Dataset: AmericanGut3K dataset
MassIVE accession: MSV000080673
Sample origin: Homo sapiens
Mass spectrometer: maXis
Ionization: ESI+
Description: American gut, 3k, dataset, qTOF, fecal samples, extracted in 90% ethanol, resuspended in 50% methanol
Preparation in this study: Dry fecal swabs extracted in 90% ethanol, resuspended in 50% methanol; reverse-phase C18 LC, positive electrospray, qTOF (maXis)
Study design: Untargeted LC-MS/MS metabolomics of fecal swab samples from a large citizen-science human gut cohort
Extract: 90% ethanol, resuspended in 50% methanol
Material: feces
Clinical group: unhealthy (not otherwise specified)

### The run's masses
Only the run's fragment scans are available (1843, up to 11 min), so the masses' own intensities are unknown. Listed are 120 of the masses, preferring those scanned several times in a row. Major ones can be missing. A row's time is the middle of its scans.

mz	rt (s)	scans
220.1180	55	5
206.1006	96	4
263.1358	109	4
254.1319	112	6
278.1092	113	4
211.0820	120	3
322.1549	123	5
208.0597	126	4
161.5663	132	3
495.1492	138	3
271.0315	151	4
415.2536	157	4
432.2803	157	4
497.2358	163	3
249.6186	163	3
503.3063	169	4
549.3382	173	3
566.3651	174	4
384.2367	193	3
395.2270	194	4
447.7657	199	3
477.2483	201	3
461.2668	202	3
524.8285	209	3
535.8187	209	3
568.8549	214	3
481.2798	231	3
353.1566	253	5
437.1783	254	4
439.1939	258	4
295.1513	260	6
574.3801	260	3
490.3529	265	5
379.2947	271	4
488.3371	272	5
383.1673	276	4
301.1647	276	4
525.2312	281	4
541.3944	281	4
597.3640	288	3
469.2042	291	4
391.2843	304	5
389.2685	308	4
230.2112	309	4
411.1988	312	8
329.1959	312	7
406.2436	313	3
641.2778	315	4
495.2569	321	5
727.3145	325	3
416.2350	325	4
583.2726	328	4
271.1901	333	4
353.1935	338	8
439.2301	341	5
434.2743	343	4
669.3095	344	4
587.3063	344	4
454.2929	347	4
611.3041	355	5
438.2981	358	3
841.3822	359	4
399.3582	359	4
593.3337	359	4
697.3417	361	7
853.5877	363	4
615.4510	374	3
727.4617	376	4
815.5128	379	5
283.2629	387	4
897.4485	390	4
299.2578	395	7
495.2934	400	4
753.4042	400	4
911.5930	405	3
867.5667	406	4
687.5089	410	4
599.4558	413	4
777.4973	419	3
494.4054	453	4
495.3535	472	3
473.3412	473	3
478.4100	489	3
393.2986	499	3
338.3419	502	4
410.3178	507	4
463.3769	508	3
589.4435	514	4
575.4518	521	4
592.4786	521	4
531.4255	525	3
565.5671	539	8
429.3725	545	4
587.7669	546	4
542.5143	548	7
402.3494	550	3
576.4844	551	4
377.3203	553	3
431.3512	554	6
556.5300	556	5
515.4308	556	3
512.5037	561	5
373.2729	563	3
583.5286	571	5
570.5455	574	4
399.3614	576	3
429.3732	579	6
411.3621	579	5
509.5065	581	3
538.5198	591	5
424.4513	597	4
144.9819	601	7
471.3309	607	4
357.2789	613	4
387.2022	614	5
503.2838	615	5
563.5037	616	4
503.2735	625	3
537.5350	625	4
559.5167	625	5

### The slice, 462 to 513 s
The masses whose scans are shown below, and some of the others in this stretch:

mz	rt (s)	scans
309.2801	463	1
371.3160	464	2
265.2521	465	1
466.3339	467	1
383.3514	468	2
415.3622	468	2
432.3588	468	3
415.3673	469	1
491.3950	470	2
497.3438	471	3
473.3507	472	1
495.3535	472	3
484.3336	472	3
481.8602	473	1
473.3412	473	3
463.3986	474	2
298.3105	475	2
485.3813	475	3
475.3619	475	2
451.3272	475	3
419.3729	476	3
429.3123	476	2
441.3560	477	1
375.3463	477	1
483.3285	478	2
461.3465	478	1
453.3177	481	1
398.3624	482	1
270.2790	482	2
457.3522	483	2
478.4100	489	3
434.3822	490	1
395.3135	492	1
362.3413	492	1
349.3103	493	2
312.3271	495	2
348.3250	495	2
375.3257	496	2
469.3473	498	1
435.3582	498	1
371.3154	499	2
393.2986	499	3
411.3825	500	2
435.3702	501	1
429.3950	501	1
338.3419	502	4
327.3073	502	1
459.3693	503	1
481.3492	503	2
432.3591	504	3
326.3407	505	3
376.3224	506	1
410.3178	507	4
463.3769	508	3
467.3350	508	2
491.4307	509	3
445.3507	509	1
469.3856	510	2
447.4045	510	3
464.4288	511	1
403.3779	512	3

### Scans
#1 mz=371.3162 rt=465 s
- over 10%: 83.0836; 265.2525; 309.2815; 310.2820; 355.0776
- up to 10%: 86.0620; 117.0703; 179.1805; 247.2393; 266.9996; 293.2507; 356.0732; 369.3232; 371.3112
Ion formula probably C22H43O4+.

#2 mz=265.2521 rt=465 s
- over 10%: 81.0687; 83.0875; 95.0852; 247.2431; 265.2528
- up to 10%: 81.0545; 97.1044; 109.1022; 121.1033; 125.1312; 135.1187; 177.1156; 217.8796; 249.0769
Ion formula C18H33O+; adduct and structure open. A better scan would help confirm this.

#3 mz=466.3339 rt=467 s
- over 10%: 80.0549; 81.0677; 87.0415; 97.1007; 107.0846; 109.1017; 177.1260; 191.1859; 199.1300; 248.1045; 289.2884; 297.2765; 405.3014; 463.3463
Low-mass fragments fit 109.1017 C8H13+, 107.0846 C8H11+, 97.1007 C7H13+.

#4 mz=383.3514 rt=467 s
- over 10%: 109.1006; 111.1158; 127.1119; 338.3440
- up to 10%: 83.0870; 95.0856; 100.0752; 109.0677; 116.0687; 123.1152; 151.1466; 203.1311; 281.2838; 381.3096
Ion C24H47O3+, likely [M+H]+ of C24H46O3; structure open. (p = 0.79).
Fragment ions:
95.0856 = C7H11+
109.1006 = C8H13+
111.1158 = C8H15+
127.1119 = C8H15O+
151.1466 = C11H19+
281.2838 = C19H37O+

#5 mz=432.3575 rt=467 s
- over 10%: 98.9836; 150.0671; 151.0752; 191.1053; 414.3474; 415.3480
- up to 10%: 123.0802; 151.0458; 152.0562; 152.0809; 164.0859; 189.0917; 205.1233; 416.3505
Ion formula probably C26H46N3O2+. A better scan would help confirm this. (p = 0.74).
Fragment ions:
123.0802 = C8H11O+
150.0671 = C9H10O2+•
151.0752 = C9H11O2+
191.1053 = C12H15O2+
414.3474 = C26H44N3O+

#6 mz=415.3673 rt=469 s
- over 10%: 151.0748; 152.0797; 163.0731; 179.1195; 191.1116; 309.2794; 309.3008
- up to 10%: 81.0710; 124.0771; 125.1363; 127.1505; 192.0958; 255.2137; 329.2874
Unassigned.

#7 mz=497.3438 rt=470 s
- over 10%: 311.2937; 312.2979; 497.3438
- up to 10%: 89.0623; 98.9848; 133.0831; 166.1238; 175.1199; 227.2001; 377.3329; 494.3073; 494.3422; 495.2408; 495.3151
Ion formula probably C28H49O7+. A better scan would help confirm this.

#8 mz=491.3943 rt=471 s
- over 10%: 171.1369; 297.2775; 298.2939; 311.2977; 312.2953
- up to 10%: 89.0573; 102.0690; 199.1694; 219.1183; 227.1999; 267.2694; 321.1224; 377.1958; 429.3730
Ion formula probably C27H55O7+. (p = 0.58).
Ranked candidates for C27H54O7 [M+H]+:
2-[2,3-bis(2-hydroxyethoxy)propoxy]ethyl octadecanoate, CCCCCCCCCCCCCCCCCC(=O)OCCOCC(COCCO)OCCO: 10%
CCCCCCCCCCCC(=O)OCCOCCOCCOCCOCCOCC(C)CC: 3%
other: 87%
Fragment ions:
171.1369 = C10H19O2+
199.1694 = C12H23O2+
227.1999 = C14H27O2+
297.2775 = C19H37O2+

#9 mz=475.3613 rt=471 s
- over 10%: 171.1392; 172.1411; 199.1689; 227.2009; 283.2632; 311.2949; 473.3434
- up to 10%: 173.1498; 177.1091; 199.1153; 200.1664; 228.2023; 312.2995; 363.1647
Ion formula probably C26H51O7+. (p = 0.56).
Ranked candidates for C26H50O7 [M+H]+:
2-[2-[2-(2-octanoyloxyethoxy)ethoxy]ethoxy]ethyl decanoate, CCCCCCCCCC(=O)OCCOCCOCCOCCOC(=O)CCCCCCC: 7%
CCCCCCCCCC(=O)OCCOCCOCCOCCOC(=O)C(CC)CCCC: 5%
other: 88%
Fragment ions:
199.1689 = C12H23O2+
227.2009 = C14H27O2+
283.2632 = C18H35O2+
311.2949 = C20H39O2+

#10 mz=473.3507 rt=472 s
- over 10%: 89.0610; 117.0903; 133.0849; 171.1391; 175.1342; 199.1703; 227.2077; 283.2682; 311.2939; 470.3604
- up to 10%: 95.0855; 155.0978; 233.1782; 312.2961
Ion formula probably C26H49O7+. A better scan would help confirm this.

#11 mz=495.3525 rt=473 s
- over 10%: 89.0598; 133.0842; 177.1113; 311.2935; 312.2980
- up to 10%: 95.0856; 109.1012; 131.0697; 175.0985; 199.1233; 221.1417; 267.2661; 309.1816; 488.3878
Ion formula probably C24H52N2O6P+. A better scan would help confirm this. (p = 0.72).
Fragment ions:
109.1012 = C8H13+
311.2935 = C20H39O2+

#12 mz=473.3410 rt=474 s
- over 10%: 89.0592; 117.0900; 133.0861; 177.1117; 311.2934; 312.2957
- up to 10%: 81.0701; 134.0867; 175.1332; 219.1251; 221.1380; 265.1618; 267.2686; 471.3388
Low-mass fragments fit 133.0861 C6H13O3+, 89.0592 C4H9O2+.

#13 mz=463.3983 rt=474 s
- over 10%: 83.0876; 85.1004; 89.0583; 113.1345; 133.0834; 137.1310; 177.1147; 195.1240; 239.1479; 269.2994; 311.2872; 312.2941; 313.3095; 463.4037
Low-mass fragments fit 85.1004 C6H13+.

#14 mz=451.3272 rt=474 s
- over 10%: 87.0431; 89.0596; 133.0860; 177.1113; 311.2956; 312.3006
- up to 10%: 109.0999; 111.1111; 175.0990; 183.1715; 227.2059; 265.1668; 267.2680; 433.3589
Low-mass fragments fit 133.0860 C6H13O3+, 89.0596 C4H9O2+, 87.0431 C4H7O2+.

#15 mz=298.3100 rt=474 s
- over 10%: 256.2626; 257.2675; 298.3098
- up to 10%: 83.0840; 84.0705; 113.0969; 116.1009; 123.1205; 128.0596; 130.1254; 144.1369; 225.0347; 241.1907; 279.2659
Ion C19H40NO+, likely [M+H]+ of C19H39NO; structure open. A better scan would help confirm this. (p = 0.74).
Ranked candidates for C19H39NO [M+H]+:
Hexadecanoic acid propylamide, CCCCCCCCCCCCCCCC(=O)NCCC: 8%
Palmitoylisopropylamide, CCCCCCCCCCCCCCCC(=O)NC(C)C: 5%
other: 87%
Fragment ions:
256.2626 = C16H34NO+
298.3098 = C19H40NO+ (precursor)

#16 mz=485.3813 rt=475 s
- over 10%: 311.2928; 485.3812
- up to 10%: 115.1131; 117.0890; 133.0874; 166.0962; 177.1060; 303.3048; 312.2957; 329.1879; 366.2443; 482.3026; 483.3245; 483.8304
Ion formula probably C28H53O6+. A better scan would help confirm this.

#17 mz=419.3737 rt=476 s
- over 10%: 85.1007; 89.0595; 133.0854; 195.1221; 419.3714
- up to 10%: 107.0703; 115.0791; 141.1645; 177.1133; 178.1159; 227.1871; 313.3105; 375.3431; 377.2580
[M+H]+ of C24H50O5; probably 2-[2-[2-(2-hexadecoxyethoxy)ethoxy]ethoxy]ethanol, CCCCCCCCCCCCCCCCOCCOCCOCCOCCO or a near isomer. (p = 0.72). Class: Organooxygen compounds.
Fragment ions:
85.1007 = C6H13+
107.0703 = C4H11O3+
195.1221 = C8H19O5+
313.3105 = C20H41O2+
375.3431 = C22H47O4+
419.3714 = C24H51O5+ (precursor)

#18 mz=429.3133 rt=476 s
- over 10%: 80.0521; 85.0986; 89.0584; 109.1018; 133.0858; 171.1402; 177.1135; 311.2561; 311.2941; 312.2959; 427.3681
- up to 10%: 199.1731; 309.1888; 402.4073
Low-mass fragments fit 133.0858 C6H13O3+, 109.1018 C8H13+, 89.0584 C4H9O2+.

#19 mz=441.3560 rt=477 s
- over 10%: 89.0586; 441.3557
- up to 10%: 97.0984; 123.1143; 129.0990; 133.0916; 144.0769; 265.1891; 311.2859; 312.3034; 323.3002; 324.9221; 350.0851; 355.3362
Appears at about the same time as scan 17, and the two masses fit one molecule, C24H50O5, as [M+H]+ there and [M+Na]+ here. Going by this scan only: Ion formula probably C26H49O5+. A better scan would help confirm this.

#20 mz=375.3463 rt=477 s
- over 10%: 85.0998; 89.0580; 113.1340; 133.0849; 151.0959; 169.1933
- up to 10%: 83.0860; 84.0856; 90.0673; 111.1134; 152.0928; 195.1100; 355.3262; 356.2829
Ion formula probably C22H47O4+. A better scan would help confirm this.

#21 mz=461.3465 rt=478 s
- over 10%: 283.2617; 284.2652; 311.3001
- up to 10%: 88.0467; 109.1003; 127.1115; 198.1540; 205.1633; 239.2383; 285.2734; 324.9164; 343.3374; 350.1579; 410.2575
Ion formula probably C25H49O7+. A better scan would help confirm this. (p = 0.71).
Fragment ions:
109.1003 = C8H13+
283.2617 = C18H35O2+

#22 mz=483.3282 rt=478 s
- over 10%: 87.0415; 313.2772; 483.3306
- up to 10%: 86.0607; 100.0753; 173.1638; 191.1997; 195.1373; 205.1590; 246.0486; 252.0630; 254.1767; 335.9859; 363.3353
Ion formula probably C25H48NaO7+. Another ion of the same compound would help confirm this.

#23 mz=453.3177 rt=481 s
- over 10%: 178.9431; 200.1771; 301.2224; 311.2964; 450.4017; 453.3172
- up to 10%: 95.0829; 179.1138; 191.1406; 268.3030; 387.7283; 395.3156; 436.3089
Ion formula probably C24H46NaO6+. A better scan would help confirm this.

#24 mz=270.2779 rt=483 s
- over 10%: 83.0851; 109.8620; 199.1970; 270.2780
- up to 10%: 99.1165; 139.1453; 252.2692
Ion formula probably C17H36NO+.

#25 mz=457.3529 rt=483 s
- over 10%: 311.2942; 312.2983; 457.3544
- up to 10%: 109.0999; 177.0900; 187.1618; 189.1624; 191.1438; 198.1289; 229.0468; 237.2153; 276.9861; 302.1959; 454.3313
Losses from the precursor: C6H10O4 to 311.2942.

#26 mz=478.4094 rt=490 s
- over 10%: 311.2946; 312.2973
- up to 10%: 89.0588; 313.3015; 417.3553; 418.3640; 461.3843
Ion formula C26H56NO6+; adduct and structure open. Much of the strong signal is not assigned to this ion.

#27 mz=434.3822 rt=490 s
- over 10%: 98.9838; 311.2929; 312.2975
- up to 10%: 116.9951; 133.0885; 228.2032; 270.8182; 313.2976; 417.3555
Ion formula C24H52NO5+; adduct and structure open. Much of the strong signal is not assigned to this ion.

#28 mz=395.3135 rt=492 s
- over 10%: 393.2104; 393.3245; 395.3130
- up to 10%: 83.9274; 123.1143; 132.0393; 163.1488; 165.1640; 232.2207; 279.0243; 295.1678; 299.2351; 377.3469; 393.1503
Ion formula probably C24H43O4+. A better scan would help confirm this.

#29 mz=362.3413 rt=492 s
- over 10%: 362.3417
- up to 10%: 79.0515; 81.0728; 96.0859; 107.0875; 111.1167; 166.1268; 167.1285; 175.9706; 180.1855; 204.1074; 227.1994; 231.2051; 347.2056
Ion formula C24H44NO+; adduct and structure open. A better scan would help confirm this.

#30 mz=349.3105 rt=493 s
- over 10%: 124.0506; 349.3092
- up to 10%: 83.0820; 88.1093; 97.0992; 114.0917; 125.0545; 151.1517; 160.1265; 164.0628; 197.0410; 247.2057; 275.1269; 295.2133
Ion formula probably C23H41O2+.

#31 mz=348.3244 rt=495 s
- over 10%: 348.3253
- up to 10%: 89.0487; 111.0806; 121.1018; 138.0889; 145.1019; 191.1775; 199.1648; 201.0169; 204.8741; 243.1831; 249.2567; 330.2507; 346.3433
Ion formula probably C23H42NO+. A better scan would help confirm this.

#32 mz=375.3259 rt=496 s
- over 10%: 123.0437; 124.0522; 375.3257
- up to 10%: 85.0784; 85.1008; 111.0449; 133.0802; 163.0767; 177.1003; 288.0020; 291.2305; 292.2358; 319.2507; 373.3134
Ion formula probably C25H43O2+. (p = 0.63).
Fragment ions:
123.0437 = C7H7O2+
124.0522 = C7H8O2+•
291.2305 = C19H31O2+
375.3257 = C25H43O2+ (precursor)

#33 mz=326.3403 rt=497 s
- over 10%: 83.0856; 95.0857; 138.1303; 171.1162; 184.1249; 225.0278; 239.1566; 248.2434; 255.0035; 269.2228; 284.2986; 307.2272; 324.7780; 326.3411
Ion formula probably C21H44NO+. A better scan would help confirm this.

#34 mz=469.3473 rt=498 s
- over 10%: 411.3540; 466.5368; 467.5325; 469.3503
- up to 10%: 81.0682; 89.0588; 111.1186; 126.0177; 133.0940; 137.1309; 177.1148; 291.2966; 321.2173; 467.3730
Low-mass fragments fit 126.0177 C5H4NO3+, 89.0588 C4H9O2+.

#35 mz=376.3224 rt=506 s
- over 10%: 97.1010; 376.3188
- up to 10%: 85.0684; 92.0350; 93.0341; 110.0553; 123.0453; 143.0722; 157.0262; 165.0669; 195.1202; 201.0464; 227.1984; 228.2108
Ion formula probably C24H42NO2+. A better scan would help confirm this.

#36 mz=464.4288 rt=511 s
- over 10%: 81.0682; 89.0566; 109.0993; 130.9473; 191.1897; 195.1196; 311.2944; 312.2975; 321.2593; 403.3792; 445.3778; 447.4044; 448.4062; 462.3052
Ion formula probably C26H58NO5+. A better scan would help confirm this. Much of the strong signal is not assigned to this ion.

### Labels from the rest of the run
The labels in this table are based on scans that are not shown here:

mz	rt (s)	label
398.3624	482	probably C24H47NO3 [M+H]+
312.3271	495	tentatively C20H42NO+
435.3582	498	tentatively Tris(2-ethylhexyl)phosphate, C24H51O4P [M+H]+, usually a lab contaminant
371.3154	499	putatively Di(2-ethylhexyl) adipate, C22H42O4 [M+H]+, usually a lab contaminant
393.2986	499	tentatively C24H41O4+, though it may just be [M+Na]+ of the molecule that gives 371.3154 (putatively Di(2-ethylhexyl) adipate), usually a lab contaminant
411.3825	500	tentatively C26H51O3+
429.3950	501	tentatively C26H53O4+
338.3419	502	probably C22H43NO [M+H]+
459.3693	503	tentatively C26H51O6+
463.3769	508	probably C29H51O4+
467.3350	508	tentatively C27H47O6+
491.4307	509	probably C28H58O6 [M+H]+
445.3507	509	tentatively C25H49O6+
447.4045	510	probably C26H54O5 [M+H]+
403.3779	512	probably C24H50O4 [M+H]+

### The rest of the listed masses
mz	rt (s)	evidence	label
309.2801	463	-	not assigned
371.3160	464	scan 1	tentatively C22H43O4+
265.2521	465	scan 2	probably C18H33O+
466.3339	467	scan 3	not assigned
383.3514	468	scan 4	probably C24H46O3 [M+H]+
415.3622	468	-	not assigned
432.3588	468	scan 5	tentatively C26H46N3O2+
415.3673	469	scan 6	not assigned
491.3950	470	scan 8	tentatively C27H55O7+
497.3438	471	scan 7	tentatively C28H49O7+
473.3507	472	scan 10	tentatively C26H49O7+
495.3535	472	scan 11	tentatively C24H52N2O6P+
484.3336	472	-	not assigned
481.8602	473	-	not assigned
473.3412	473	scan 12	not assigned
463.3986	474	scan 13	not assigned
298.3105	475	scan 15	probably C19H39NO [M+H]+
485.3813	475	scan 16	tentatively C28H53O6+
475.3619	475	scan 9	tentatively C26H51O7+
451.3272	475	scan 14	not assigned
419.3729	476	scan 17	likely 2-[2-[2-(2-hexadecoxyethoxy)ethoxy]ethoxy]ethanol or an isomer, C24H50O5 [M+H]+, usually a lab contaminant
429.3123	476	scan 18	not assigned
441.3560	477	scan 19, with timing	tentatively C26H49O5+, though it may just be [M+Na]+ of the molecule that gives 419.3729 (C24H50O5), usually a lab contaminant
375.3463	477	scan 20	tentatively C22H47O4+
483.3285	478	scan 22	tentatively C25H48NaO7+
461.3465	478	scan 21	tentatively C25H49O7+
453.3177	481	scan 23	tentatively C24H46NaO6+
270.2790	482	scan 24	tentatively C17H36NO+
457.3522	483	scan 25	not assigned
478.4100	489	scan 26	probably C26H56NO6+ (the spectrum may be mixed)
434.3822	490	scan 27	probably C24H52NO5+ (the spectrum may be mixed)
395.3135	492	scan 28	tentatively C24H43O4+
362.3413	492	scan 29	probably C24H44NO+
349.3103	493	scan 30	tentatively C23H41O2+
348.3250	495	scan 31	tentatively C23H42NO+
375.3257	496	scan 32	tentatively C25H43O2+
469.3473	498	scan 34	not assigned
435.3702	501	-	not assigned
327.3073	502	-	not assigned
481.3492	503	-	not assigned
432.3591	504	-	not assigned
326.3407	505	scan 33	tentatively C21H44NO+
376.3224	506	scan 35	tentatively C24H42NO2+
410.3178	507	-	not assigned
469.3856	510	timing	probably [M+Na]+ of the molecule that gives 447.4045 (C26H54O5)
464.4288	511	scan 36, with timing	probably [M+NH4]+ of the molecule that gives 447.4045 (C26H54O5)

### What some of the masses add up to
- At 510 s, 3 masses probably come from one molecule, C26H54O5: 447.4045 [M+H]+, 469.3856 [M+Na]+ and 464.4288 [M+NH4]+.